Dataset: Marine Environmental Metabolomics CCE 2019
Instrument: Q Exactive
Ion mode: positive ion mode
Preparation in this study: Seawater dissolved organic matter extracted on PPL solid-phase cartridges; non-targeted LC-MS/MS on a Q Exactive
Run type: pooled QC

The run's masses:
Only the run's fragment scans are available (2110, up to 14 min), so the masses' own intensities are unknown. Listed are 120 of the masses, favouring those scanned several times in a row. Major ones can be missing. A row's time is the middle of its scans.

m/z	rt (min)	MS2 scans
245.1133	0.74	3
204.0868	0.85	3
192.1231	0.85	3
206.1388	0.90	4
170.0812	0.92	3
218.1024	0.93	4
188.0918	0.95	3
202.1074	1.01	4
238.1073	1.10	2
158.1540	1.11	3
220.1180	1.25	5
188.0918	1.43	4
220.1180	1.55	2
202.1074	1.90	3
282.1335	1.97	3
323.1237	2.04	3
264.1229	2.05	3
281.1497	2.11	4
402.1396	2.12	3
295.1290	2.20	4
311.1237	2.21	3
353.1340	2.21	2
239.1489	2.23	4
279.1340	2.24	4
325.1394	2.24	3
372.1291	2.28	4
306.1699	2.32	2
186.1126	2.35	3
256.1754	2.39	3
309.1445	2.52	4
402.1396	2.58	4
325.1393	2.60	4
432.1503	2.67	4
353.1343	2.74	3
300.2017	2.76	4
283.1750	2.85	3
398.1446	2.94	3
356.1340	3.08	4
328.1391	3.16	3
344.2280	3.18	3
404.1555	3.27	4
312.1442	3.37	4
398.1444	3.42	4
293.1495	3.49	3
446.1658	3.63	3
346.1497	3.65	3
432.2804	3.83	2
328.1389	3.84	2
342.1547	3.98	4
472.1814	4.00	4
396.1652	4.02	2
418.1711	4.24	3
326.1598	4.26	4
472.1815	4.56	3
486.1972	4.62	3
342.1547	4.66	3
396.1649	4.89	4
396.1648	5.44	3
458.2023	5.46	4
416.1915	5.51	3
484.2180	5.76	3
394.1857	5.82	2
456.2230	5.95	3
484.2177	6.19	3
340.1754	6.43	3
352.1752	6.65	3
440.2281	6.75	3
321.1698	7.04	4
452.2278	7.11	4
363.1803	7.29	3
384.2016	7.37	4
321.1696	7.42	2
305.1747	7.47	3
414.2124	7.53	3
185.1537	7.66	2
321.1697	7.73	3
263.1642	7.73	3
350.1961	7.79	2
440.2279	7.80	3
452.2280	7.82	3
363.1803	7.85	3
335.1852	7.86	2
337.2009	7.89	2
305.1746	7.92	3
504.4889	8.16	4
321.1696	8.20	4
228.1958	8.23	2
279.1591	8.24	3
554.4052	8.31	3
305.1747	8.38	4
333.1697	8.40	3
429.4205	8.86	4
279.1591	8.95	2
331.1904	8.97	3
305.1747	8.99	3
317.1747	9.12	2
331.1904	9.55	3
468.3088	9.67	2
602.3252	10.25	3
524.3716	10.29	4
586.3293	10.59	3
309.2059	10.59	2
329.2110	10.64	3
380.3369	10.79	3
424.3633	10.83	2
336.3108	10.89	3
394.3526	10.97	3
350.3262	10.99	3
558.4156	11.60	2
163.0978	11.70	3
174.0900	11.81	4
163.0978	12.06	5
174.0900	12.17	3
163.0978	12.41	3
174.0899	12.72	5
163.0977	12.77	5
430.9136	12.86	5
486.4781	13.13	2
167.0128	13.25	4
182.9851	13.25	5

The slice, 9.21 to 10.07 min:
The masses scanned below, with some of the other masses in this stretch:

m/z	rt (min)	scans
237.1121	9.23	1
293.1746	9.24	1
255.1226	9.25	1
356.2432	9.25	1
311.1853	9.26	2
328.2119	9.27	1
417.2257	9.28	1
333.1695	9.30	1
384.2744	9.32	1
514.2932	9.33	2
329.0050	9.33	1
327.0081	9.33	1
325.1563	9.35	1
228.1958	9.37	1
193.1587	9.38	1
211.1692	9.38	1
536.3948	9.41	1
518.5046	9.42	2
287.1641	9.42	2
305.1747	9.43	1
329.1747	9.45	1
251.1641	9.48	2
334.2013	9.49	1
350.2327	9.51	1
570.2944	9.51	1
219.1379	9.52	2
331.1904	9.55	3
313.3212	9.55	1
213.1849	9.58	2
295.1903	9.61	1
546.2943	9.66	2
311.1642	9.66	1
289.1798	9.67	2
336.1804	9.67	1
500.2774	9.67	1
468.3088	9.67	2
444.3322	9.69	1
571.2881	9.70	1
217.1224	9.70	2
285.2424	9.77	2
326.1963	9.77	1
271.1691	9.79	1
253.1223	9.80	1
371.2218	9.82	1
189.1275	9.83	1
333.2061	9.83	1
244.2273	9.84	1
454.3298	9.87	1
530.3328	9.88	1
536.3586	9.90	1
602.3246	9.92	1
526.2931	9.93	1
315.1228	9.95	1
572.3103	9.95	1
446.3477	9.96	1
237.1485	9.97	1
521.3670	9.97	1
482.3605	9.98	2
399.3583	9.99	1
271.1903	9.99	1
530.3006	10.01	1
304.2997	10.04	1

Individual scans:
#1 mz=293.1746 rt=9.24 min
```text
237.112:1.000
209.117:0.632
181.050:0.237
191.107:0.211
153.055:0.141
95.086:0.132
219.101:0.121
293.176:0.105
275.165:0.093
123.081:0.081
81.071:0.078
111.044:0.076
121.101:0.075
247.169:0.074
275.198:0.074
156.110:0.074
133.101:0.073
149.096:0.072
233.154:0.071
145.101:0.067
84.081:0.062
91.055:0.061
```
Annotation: C17H25O4+; most likely C17H24O4 as [M+H]+. No structure assigned. Confidence 0.77.
Annotated peaks: m/z 293.176 precursor; m/z 275.165 C17H23O3+ (H2O lost); m/z 237.112 C13H17O4+ (C4H8 lost); m/z 233.154 C15H21O2+ (C2H4O2 lost); m/z 219.101 C13H15O3+ (C4H10O lost); m/z 209.117 C12H17O3+ (C5H8O lost); m/z 191.107 C12H15O2+; m/z 181.050 C9H9O4+; m/z 153.055 C8H9O3+; m/z 149.096 C10H13O+; m/z 145.101 C11H13+; m/z 133.101 C10H13+; m/z 123.081 C8H11O+; m/z 121.101 C9H13+; m/z 111.044 C6H7O2+; m/z 95.086 C7H11+; m/z 91.055 C7H7+; m/z 81.071 C6H9+

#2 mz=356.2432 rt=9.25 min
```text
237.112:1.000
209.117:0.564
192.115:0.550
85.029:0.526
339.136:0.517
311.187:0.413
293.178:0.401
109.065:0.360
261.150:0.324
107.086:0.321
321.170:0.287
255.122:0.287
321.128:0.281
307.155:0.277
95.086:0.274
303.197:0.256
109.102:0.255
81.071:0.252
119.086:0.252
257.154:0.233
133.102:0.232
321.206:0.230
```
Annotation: C19H34NO5+; most likely C19H30O5 as [M+NH4]+. No structure assigned. A better scan would help confirm this. Confidence 0.81.
Annotated peaks: m/z 321.206 C19H29O4+ (H2O + NH3 lost); m/z 311.187 C17H27O5+ (C2H7N lost); m/z 303.197 C19H27O3+ (2 H2O + NH3 lost); m/z 261.150 C16H21O3+; m/z 257.154 C17H21O2+; m/z 192.115 C12H16O2+•; m/z 133.102 C10H13+; m/z 119.086 C9H11+; m/z 109.102 C8H13+; m/z 109.065 C7H9O+; m/z 107.086 C8H11+; m/z 95.086 C7H11+; m/z 85.029 C4H5O2+; m/z 81.071 C6H9+

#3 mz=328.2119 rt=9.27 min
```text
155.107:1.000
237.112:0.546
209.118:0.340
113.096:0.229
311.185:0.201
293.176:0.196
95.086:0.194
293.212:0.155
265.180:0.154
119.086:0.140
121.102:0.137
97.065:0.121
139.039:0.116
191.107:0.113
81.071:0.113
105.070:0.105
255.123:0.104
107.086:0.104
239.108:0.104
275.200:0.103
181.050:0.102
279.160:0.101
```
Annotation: C17H30NO5+; most likely C17H26O5 as [M+NH4]+. No structure assigned. A better scan would help confirm this. Confidence 0.72.
Annotated peaks: m/z 293.176 C17H25O4+ (H2O + NH3 lost); m/z 279.160 C16H23O4+; m/z 265.180 C16H25O3+ (CH5NO2 lost); m/z 255.123 C13H19O5+ (C4H11N lost); m/z 209.118 C12H17O3+; m/z 155.107 C9H15O2+; m/z 139.039 C7H7O3+; m/z 121.102 C9H13+; m/z 119.086 C9H11+; m/z 113.096 C7H13O+; m/z 107.086 C8H11+; m/z 105.070 C8H9+; m/z 97.065 C6H9O+; m/z 95.086 C7H11+; m/z 81.071 C6H9+

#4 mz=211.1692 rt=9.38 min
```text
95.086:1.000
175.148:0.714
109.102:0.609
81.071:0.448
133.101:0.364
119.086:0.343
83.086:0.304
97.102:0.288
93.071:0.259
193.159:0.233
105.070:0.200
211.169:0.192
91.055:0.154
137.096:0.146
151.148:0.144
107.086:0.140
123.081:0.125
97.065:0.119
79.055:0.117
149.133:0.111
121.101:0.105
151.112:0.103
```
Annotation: The ion is C13H23O2+. Confidence 1.00.
Annotated peaks: m/z 211.169 precursor; m/z 193.159 C13H21O+ (H2O lost); m/z 175.148 C13H19+ (2 H2O lost); m/z 151.148 C11H19+ (C2H4O2 lost); m/z 151.112 C10H15O+ (C3H8O lost); m/z 149.133 C11H17+ (C2H6O2 lost); m/z 137.096 C9H13O+ (C4H10O lost); m/z 133.101 C10H13+; m/z 123.081 C8H11O+ (C5H12O lost); m/z 121.101 C9H13+ (C4H10O2 lost); m/z 109.102 C8H13+; m/z 107.086 C8H11+; m/z 105.070 C8H9+; m/z 97.102 C7H13+; m/z 97.065 C6H9O+; m/z 95.086 C7H11+; m/z 93.071 C7H9+; m/z 91.055 C7H7+; m/z 83.086 C6H11+; m/z 81.071 C6H9+; m/z 79.055 C6H7+

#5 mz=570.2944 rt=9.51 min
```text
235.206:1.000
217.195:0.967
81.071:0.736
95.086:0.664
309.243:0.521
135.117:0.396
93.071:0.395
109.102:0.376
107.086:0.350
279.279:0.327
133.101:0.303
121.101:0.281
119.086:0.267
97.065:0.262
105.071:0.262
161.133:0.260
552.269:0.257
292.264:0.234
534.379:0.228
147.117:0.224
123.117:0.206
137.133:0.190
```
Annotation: The ion is C25H48NO11S+. Confidence 0.92.
Annotated peaks: m/z 309.243 C19H33O3+; m/z 292.264 C19H34NO+; m/z 235.206 C16H27O+; m/z 217.195 C16H25+; m/z 161.133 C12H17+; m/z 147.117 C11H15+; m/z 137.133 C10H17+; m/z 135.117 C10H15+; m/z 133.101 C10H13+; m/z 123.117 C9H15+; m/z 121.101 C9H13+; m/z 119.086 C9H11+; m/z 109.102 C8H13+; m/z 107.086 C8H11+; m/z 105.071 C8H9+; m/z 97.065 C6H9O+; m/z 95.086 C7H11+; m/z 93.071 C7H9+; m/z 81.071 C6H9+

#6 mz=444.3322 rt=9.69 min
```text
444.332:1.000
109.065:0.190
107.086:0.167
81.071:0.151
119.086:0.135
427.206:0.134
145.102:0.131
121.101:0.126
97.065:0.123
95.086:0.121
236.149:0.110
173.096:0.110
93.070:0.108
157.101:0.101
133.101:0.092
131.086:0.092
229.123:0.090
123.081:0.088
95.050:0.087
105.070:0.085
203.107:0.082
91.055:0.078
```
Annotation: Level 3: LDGTS 14:1 | C24H45NO6 | [M+H]+.
Annotated peaks: m/z 444.332 precursor; m/z 236.149 C10H22NO5+; m/z 229.123 C15H17O2+; m/z 203.107 C13H15O2+; m/z 173.096 C12H13O+; m/z 157.101 C12H13+; m/z 145.102 C11H13+; m/z 133.101 C10H13+; m/z 131.086 C10H11+; m/z 123.081 C8H11O+; m/z 121.101 C9H13+; m/z 119.086 C9H11+; m/z 109.065 C7H9O+; m/z 107.086 C8H11+; m/z 105.070 C8H9+; m/z 97.065 C6H9O+; m/z 95.086 C7H11+; m/z 95.050 C6H7O+; m/z 93.070 C7H9+; m/z 91.055 C7H7+; m/z 81.071 C6H9+

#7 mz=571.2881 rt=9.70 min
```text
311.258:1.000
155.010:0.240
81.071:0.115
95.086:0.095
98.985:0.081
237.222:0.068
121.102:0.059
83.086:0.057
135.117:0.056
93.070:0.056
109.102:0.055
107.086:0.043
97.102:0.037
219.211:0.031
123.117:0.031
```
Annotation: The ion is C25H48O12P+.

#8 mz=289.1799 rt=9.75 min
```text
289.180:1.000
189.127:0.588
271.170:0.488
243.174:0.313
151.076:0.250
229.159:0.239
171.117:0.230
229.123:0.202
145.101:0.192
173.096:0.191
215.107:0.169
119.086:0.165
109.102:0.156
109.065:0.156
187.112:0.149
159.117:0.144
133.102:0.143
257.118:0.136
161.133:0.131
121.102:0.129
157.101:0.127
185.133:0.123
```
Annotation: The ion is C18H25O3+. Confidence 1.00.
Annotated peaks: m/z 289.180 precursor; m/z 271.170 C18H23O2+ (H2O lost); m/z 243.174 C17H23O+ (CH2O2 lost); m/z 229.159 C16H21O+ (C2H4O2 lost); m/z 229.123 C15H17O2+ (C3H8O lost); m/z 215.107 C14H15O2+ (C4H10O lost); m/z 189.127 C13H17O+; m/z 187.112 C13H15O+; m/z 185.133 C14H17+; m/z 173.096 C12H13O+; m/z 171.117 C13H15+; m/z 161.133 C12H17+; m/z 159.117 C12H15+; m/z 157.101 C12H13+; m/z 151.076 C9H11O2+; m/z 145.101 C11H13+; m/z 133.102 C10H13+; m/z 121.102 C9H13+; m/z 119.086 C9H11+; m/z 109.102 C8H13+; m/z 109.065 C7H9O+
Structure candidates, most likely first: CC(=O)C=CC=C(C)C=CC1=C(C)C(=O)C(O)CC1(C)C as [M+H]+ (0.09); CC(C=CC1(O)C(C)=C(C(C)C)C(=O)CC1(C)C)=CC(=O)O as [M+H-H2O]+ (0.08); CC(C=CC=C(C)C1=C(C)C(=O)CCC1(C)C)=CC(=O)O as [M+H]+ (in silico) (0.05); not listed (0.78)

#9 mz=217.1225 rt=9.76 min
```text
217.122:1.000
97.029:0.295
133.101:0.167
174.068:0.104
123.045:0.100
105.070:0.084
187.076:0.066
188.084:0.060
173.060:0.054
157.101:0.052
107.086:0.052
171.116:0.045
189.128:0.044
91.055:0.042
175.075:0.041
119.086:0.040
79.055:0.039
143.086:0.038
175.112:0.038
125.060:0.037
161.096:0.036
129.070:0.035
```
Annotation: The ion is C14H17O2+. Confidence 1.00.
Annotated peaks: m/z 217.122 precursor; m/z 189.128 C13H17O+ (CO lost); m/z 188.084 C12H12O2+•; m/z 187.076 C12H11O2+ (C2H6 lost); m/z 175.112 C12H15O+ (C2H2O lost); m/z 175.075 C11H11O2+ (C3H6 lost); m/z 174.068 C11H10O2+•; m/z 173.060 C11H9O2+ (C3H8 lost); m/z 161.096 C11H13O+ (C3H4O lost); m/z 157.101 C12H13+ (C2H4O2 lost); m/z 143.086 C11H11+ (C3H6O2 lost); m/z 133.101 C10H13+ (C4H4O2 lost); m/z 129.070 C10H9+ (C4H8O2 lost); m/z 125.060 C7H9O2+ (C7H8 lost); m/z 123.045 C7H7O2+ (C7H10 lost); m/z 119.086 C9H11+ (C5H6O2 lost); m/z 107.086 C8H11+; m/z 105.070 C8H9+; m/z 97.029 C5H5O2+; m/z 91.055 C7H7+; m/z 79.055 C6H7+

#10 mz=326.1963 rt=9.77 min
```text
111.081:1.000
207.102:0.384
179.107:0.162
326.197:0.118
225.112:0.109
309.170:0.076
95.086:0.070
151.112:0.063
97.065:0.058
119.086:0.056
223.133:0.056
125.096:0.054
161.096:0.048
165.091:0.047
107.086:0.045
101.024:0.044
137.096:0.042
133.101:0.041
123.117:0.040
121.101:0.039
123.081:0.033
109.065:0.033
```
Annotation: C17H28NO5+; most likely C17H24O5 as [M+NH4]+. No structure assigned. Confidence 0.80.
Annotated peaks: m/z 326.197 precursor; m/z 309.170 C17H25O5+ (NH3 lost); m/z 225.112 C12H17O4+; m/z 223.133 C13H19O3+; m/z 207.102 C12H15O3+; m/z 179.107 C11H15O2+; m/z 165.091 C10H13O2+; m/z 161.096 C11H13O+; m/z 151.112 C10H15O+; m/z 137.096 C9H13O+; m/z 133.101 C10H13+; m/z 125.096 C8H13O+; m/z 123.117 C9H15+; m/z 119.086 C9H11+; m/z 111.081 C7H11O+; m/z 107.086 C8H11+; m/z 101.024 C4H5O3+; m/z 97.065 C6H9O+; m/z 95.086 C7H11+

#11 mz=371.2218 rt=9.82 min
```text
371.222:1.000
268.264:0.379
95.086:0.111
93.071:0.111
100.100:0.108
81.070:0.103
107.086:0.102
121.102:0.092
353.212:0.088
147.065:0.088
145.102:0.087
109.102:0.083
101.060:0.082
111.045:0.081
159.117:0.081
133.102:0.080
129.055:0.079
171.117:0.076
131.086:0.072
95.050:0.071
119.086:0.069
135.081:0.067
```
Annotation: The ion is C23H31O4+. Confidence 1.00.
Annotated peaks: m/z 371.222 precursor; m/z 353.212 C23H29O3+ (H2O lost); m/z 171.117 C13H15+; m/z 159.117 C12H15+; m/z 147.065 C6H11O4+; m/z 145.102 C11H13+; m/z 135.081 C9H11O+; m/z 133.102 C10H13+; m/z 131.086 C10H11+; m/z 129.055 C6H9O3+; m/z 121.102 C9H13+; m/z 119.086 C9H11+; m/z 111.045 C6H7O2+; m/z 109.102 C8H13+; m/z 107.086 C8H11+; m/z 101.060 C5H9O2+; m/z 95.086 C7H11+; m/z 95.050 C6H7O+; m/z 93.071 C7H9+; m/z 81.070 C6H9+

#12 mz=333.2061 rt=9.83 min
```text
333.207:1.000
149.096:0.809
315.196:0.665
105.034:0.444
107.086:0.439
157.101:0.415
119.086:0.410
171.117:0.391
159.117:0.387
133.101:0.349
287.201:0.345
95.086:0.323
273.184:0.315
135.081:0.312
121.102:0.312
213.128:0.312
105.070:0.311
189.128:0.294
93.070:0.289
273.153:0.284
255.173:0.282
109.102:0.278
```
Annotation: The ion is C20H29O4+. Confidence 1.00.
Annotated peaks: m/z 333.207 precursor; m/z 315.196 C20H27O3+ (H2O lost); m/z 287.201 C19H27O2+ (CH2O2 lost); m/z 213.128 C15H17O+; m/z 189.128 C13H17O+; m/z 171.117 C13H15+; m/z 159.117 C12H15+; m/z 157.101 C12H13+; m/z 149.096 C10H13O+; m/z 135.081 C9H11O+; m/z 133.101 C10H13+; m/z 121.102 C9H13+; m/z 119.086 C9H11+; m/z 109.102 C8H13+; m/z 107.086 C8H11+; m/z 105.070 C8H9+; m/z 105.034 C7H5O+; m/z 95.086 C7H11+; m/z 93.070 C7H9+

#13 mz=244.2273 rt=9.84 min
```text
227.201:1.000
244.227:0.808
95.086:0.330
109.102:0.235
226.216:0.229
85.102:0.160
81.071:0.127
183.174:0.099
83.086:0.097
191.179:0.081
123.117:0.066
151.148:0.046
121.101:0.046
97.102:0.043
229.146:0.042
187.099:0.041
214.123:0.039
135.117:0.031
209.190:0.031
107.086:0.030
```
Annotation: Tentatively N-lauroylethanolamine, CCCCCCCCCCCC(=O)NCCO or a related isomer (C14H29NO2, [M+H]+). Confidence 0.51. Class: Organonitrogen compounds.
Annotated peaks: m/z 244.227 precursor; m/z 227.201 C14H27O2+ (NH3 lost); m/z 226.216 C14H28NO+ (H2O lost); m/z 191.179 C14H23+ (2 H2O + NH3 lost); m/z 183.174 C12H23O+ (C2H7NO lost); m/z 151.148 C11H19+; m/z 123.117 C9H15+; m/z 121.101 C9H13+; m/z 109.102 C8H13+; m/z 97.102 C7H13+; m/z 95.086 C7H11+; m/z 85.102 C6H13+; m/z 83.086 C6H11+; m/z 81.071 C6H9+

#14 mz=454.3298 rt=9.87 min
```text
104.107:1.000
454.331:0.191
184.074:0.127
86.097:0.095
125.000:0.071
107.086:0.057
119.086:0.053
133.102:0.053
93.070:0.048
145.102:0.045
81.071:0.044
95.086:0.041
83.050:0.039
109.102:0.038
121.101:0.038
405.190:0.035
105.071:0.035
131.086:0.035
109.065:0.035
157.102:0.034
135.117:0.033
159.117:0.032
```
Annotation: C22H49NO6P+; most likely C22H48NO6P as [M+H]+. No structure assigned. Confidence 0.94. Class: Glycerophospholipids.
Annotated peaks: m/z 454.331 precursor; m/z 184.074 C5H15NO4P+; m/z 145.102 C11H13+; m/z 133.102 C10H13+; m/z 125.000 C2H6O4P+; m/z 119.086 C9H11+; m/z 107.086 C8H11+; m/z 104.107 C5H14NO+; m/z 95.086 C7H11+; m/z 93.070 C7H9+; m/z 86.097 C5H12N+; m/z 81.071 C6H9+

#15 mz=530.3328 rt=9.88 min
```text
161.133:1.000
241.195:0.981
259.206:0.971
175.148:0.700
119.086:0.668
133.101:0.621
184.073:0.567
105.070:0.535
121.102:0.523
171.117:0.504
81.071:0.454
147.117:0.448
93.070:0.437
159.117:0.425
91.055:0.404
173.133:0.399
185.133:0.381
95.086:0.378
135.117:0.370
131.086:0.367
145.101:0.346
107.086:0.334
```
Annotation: By mass alone: 173.133 C13H17+, 171.117 C13H15+, 161.133 C12H17+, 159.117 C12H15+, 147.117 C11H15+, 135.117 C10H15+, 133.101 C10H13+, 131.086 C10H11+, 121.102 C9H13+, 119.086 C9H11+, 107.086 C8H11+, 105.070 C8H9+, 95.086 C7H11+, 93.070 C7H9+, 91.055 C7H7+, 81.071 C6H9+. Often a marker: 91.055 (benzyl or tropylium); isomers are possible.

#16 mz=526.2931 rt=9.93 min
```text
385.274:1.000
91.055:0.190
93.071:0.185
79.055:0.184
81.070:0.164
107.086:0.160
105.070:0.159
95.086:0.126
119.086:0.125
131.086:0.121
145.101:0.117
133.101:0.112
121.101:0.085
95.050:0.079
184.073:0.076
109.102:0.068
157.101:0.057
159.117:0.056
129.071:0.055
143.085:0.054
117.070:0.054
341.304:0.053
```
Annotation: The ion is C27H45NO7P+. Confidence 1.00. Class: Glycerophospholipids.
Annotated peaks: m/z 184.073 C5H15NO4P+; m/z 159.117 C12H15+; m/z 157.101 C12H13+; m/z 145.101 C11H13+; m/z 143.085 C11H11+; m/z 133.101 C10H13+; m/z 131.086 C10H11+; m/z 129.071 C10H9+; m/z 121.101 C9H13+; m/z 119.086 C9H11+; m/z 117.070 C9H9+; m/z 109.102 C8H13+; m/z 107.086 C8H11+; m/z 105.070 C8H9+; m/z 95.086 C7H11+; m/z 95.050 C6H7O+; m/z 93.071 C7H9+; m/z 91.055 C7H7+; m/z 81.070 C6H9+; m/z 79.055 C6H7+

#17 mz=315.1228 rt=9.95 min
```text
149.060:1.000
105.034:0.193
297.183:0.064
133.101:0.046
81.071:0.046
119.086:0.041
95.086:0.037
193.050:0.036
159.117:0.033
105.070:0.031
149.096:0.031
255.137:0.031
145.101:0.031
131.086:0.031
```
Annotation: Likely Diethylene glycol dibenzoate, O=C(OCCOCCOC(=O)c1ccccc1)c1ccccc1 or a close isomer (C18H18O5, [M+H]+). Confidence 0.78.
Annotated peaks: m/z 149.060 C9H9O2+; m/z 133.101 C10H13+; m/z 119.086 C9H11+; m/z 105.034 C7H5O+; m/z 81.071 C6H9+
Structure candidates for C18H18O5 [M+H]+, most likely first: Diethylene glycol dibenzoate, O=C(OCCOCCOC(=O)c1ccccc1)c1ccccc1 (0.30); not listed (0.70)

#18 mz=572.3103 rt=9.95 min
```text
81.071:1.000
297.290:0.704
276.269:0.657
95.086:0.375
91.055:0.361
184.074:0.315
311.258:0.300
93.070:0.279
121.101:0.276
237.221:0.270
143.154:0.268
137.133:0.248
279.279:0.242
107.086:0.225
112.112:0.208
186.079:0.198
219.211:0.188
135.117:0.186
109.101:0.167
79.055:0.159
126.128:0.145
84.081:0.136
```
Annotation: By mass alone: 137.133 C10H17+, 135.117 C10H15+, 126.128 C8H16N+, 121.101 C9H13+, 112.112 C7H14N+, 109.101 C8H13+, 107.086 C8H11+, 95.086 C7H11+, 93.070 C7H9+, 91.055 C7H7+, 84.081 C5H10N+, 81.071 C6H9+, 79.055 C6H7+. Often a marker: 91.055 (benzyl or tropylium); isomers are possible.

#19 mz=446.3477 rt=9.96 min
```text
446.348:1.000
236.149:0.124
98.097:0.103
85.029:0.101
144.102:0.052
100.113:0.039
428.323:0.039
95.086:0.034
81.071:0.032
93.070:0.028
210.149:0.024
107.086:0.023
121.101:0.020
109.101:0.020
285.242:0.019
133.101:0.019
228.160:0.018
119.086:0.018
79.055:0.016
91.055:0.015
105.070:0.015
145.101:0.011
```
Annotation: C24H48NO6+; most likely C24H47NO6 as [M+H]+. No structure assigned. Confidence 0.84.
Annotated peaks: m/z 446.348 precursor; m/z 236.149 C10H22NO5+; m/z 228.160 C12H22NO3+; m/z 210.149 C12H20NO2+; m/z 145.101 C11H13+; m/z 144.102 C7H14NO2+; m/z 133.101 C10H13+; m/z 121.101 C9H13+; m/z 119.086 C9H11+; m/z 109.101 C8H13+; m/z 107.086 C8H11+; m/z 105.070 C8H9+; m/z 100.113 C6H14N+; m/z 98.097 C6H12N+; m/z 95.086 C7H11+; m/z 93.070 C7H9+; m/z 91.055 C7H7+; m/z 85.029 C4H5O2+; m/z 81.071 C6H9+; m/z 79.055 C6H7+

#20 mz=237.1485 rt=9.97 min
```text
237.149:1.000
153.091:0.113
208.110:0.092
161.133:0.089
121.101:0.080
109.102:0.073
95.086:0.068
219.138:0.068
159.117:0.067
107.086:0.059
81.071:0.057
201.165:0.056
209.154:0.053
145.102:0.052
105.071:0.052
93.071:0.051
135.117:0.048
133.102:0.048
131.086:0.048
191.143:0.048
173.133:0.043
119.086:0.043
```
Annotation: The ion is C14H21O3+. Confidence 1.00.
Annotated peaks: m/z 237.149 precursor; m/z 219.138 C14H19O2+ (H2O lost); m/z 209.154 C13H21O2+ (CO lost); m/z 208.110 C12H16O3+•; m/z 191.143 C13H19O+ (CH2O2 lost); m/z 173.133 C13H17+ (CH2O2 + H2O lost); m/z 161.133 C12H17+ (C2H4O3 lost); m/z 159.117 C12H15+ (C2H6O3 lost); m/z 153.091 C9H13O2+ (C5H8O lost); m/z 145.102 C11H13+ (C3H8O3 lost); m/z 135.117 C10H15+; m/z 133.102 C10H13+; m/z 131.086 C10H11+; m/z 121.101 C9H13+; m/z 119.086 C9H11+; m/z 109.102 C8H13+; m/z 107.086 C8H11+; m/z 105.071 C8H9+; m/z 95.086 C7H11+; m/z 93.071 C7H9+; m/z 81.071 C6H9+

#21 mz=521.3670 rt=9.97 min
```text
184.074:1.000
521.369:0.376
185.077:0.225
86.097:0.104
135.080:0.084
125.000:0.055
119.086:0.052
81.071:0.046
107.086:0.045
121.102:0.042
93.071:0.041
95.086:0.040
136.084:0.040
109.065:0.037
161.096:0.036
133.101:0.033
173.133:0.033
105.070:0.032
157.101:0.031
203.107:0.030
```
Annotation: By mass alone: 119.086 C9H11+, 86.097 C5H12N+.

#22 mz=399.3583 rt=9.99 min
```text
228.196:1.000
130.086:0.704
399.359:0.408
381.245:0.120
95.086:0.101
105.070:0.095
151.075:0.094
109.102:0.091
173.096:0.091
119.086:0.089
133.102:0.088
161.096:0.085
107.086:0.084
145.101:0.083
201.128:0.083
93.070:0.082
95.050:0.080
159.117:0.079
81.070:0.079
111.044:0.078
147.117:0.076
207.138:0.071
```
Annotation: C23H47N2O3+; most likely C23H46N2O3 as [M+H]+. No structure assigned. Confidence 0.87.
Annotated peaks: m/z 399.359 precursor; m/z 228.196 C13H26NO2+; m/z 207.138 C13H19O2+; m/z 201.128 C14H17O+; m/z 173.096 C12H13O+; m/z 161.096 C11H13O+; m/z 159.117 C12H15+; m/z 151.075 C9H11O2+; m/z 147.117 C11H15+; m/z 145.101 C11H13+; m/z 133.102 C10H13+; m/z 130.086 C6H12NO2+; m/z 119.086 C9H11+; m/z 111.044 C6H7O2+; m/z 109.102 C8H13+; m/z 107.086 C8H11+; m/z 105.070 C8H9+; m/z 95.086 C7H11+; m/z 95.050 C6H7O+; m/z 93.070 C7H9+; m/z 81.070 C6H9+

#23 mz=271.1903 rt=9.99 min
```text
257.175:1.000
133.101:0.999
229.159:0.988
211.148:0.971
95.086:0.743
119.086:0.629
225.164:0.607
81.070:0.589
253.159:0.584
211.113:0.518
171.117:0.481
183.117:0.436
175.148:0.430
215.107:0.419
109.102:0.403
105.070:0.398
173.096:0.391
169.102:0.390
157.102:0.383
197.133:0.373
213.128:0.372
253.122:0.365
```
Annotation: Ion formula probably C15H27O4+. Confidence 0.82.
Annotated peaks: m/z 257.175 C14H25O4+ (CH2 lost); m/z 183.117 C14H15+; m/z 175.148 C13H19+; m/z 173.096 C12H13O+; m/z 171.117 C13H15+; m/z 169.102 C13H13+; m/z 157.102 C12H13+; m/z 133.101 C10H13+; m/z 119.086 C9H11+; m/z 109.102 C8H13+; m/z 105.070 C8H9+; m/z 95.086 C7H11+; m/z 81.070 C6H9+

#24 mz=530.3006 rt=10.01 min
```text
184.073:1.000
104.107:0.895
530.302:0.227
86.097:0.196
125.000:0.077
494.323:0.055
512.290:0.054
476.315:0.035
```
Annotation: By mass alone: 104.107 C5H14NO+, 86.097 C5H12N+. Often a marker: 104.107 (choline); isomers are possible.

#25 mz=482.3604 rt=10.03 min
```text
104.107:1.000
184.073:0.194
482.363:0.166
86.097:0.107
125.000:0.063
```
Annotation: Likely the lipid LPC O-16:0 (C24H52NO6P, [M+H]+). Confidence 0.84.
Annotated peaks: m/z 482.363 precursor; m/z 184.073 C5H15NO4P+; m/z 125.000 C2H6O4P+; m/z 104.107 C5H14NO+; m/z 86.097 C5H12N+

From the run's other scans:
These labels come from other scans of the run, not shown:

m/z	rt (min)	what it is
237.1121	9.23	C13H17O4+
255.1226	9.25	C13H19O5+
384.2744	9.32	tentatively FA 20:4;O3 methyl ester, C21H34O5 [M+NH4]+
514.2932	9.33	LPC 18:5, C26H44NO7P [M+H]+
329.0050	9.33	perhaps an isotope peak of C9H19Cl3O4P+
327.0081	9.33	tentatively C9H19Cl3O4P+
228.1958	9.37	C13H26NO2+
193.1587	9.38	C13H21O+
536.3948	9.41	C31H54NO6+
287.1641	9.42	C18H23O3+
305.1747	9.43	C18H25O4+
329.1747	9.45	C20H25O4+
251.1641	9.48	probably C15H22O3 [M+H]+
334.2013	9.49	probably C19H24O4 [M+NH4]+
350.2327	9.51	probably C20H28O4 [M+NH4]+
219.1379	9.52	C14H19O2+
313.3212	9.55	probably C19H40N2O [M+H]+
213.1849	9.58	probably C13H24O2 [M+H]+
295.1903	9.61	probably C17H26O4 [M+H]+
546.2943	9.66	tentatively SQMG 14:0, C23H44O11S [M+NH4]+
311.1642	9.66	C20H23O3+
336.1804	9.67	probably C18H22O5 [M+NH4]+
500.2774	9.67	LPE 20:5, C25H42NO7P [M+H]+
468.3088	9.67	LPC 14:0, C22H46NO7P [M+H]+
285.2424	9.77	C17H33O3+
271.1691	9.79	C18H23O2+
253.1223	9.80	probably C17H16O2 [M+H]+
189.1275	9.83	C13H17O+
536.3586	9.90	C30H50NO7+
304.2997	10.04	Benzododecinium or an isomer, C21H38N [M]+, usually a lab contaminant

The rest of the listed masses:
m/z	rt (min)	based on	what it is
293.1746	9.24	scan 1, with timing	probably [M+H-H2O]+ of the molecule that gives 328.2119 (C17H26O5)
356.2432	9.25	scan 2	probably C19H30O5 [M+NH4]+
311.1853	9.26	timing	probably [M+H]+ of the molecule that gives 328.2119 (C17H26O5)
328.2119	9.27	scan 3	probably C17H26O5 [M+NH4]+
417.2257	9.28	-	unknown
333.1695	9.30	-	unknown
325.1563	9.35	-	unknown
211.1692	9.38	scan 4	C13H23O2+
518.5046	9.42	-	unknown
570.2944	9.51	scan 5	C25H48NO11S+
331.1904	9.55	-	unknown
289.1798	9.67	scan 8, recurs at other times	C18H25O3+ (perhaps background, or a peak's tail)
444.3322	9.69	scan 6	LDGTS 14:1, C24H45NO6 [M+H]+
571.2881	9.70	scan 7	probably C25H48O12P+
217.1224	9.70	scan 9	C14H17O2+
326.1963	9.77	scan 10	probably C17H24O5 [M+NH4]+
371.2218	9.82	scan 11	C23H31O4+
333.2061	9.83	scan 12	C20H29O4+
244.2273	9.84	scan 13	tentatively N-lauroylethanolamine or an isomer, C14H29NO2 [M+H]+
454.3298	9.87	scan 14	probably C22H48NO6P [M+H]+
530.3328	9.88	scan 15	unknown
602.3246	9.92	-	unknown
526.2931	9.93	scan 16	C27H45NO7P+
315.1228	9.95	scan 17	likely Diethylene glycol dibenzoate or an isomer, C18H18O5 [M+H]+, usually a lab contaminant
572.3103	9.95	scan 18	unknown
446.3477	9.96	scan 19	probably C24H47NO6 [M+H]+
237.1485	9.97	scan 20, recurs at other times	C14H21O3+ (perhaps background, or a peak's tail)
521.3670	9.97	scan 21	unknown
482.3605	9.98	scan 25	likely LPC O-16:0, C24H52NO6P [M+H]+
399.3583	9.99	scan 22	probably C23H46N2O3 [M+H]+
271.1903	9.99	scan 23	tentatively C15H27O4+
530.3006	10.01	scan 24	unknown

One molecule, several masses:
- At 9.27 min, 3 masses probably come from one molecule, C17H26O5: 328.2119 [M+NH4]+, 311.1853 [M+H]+ and 293.1746 [M+H-H2O]+.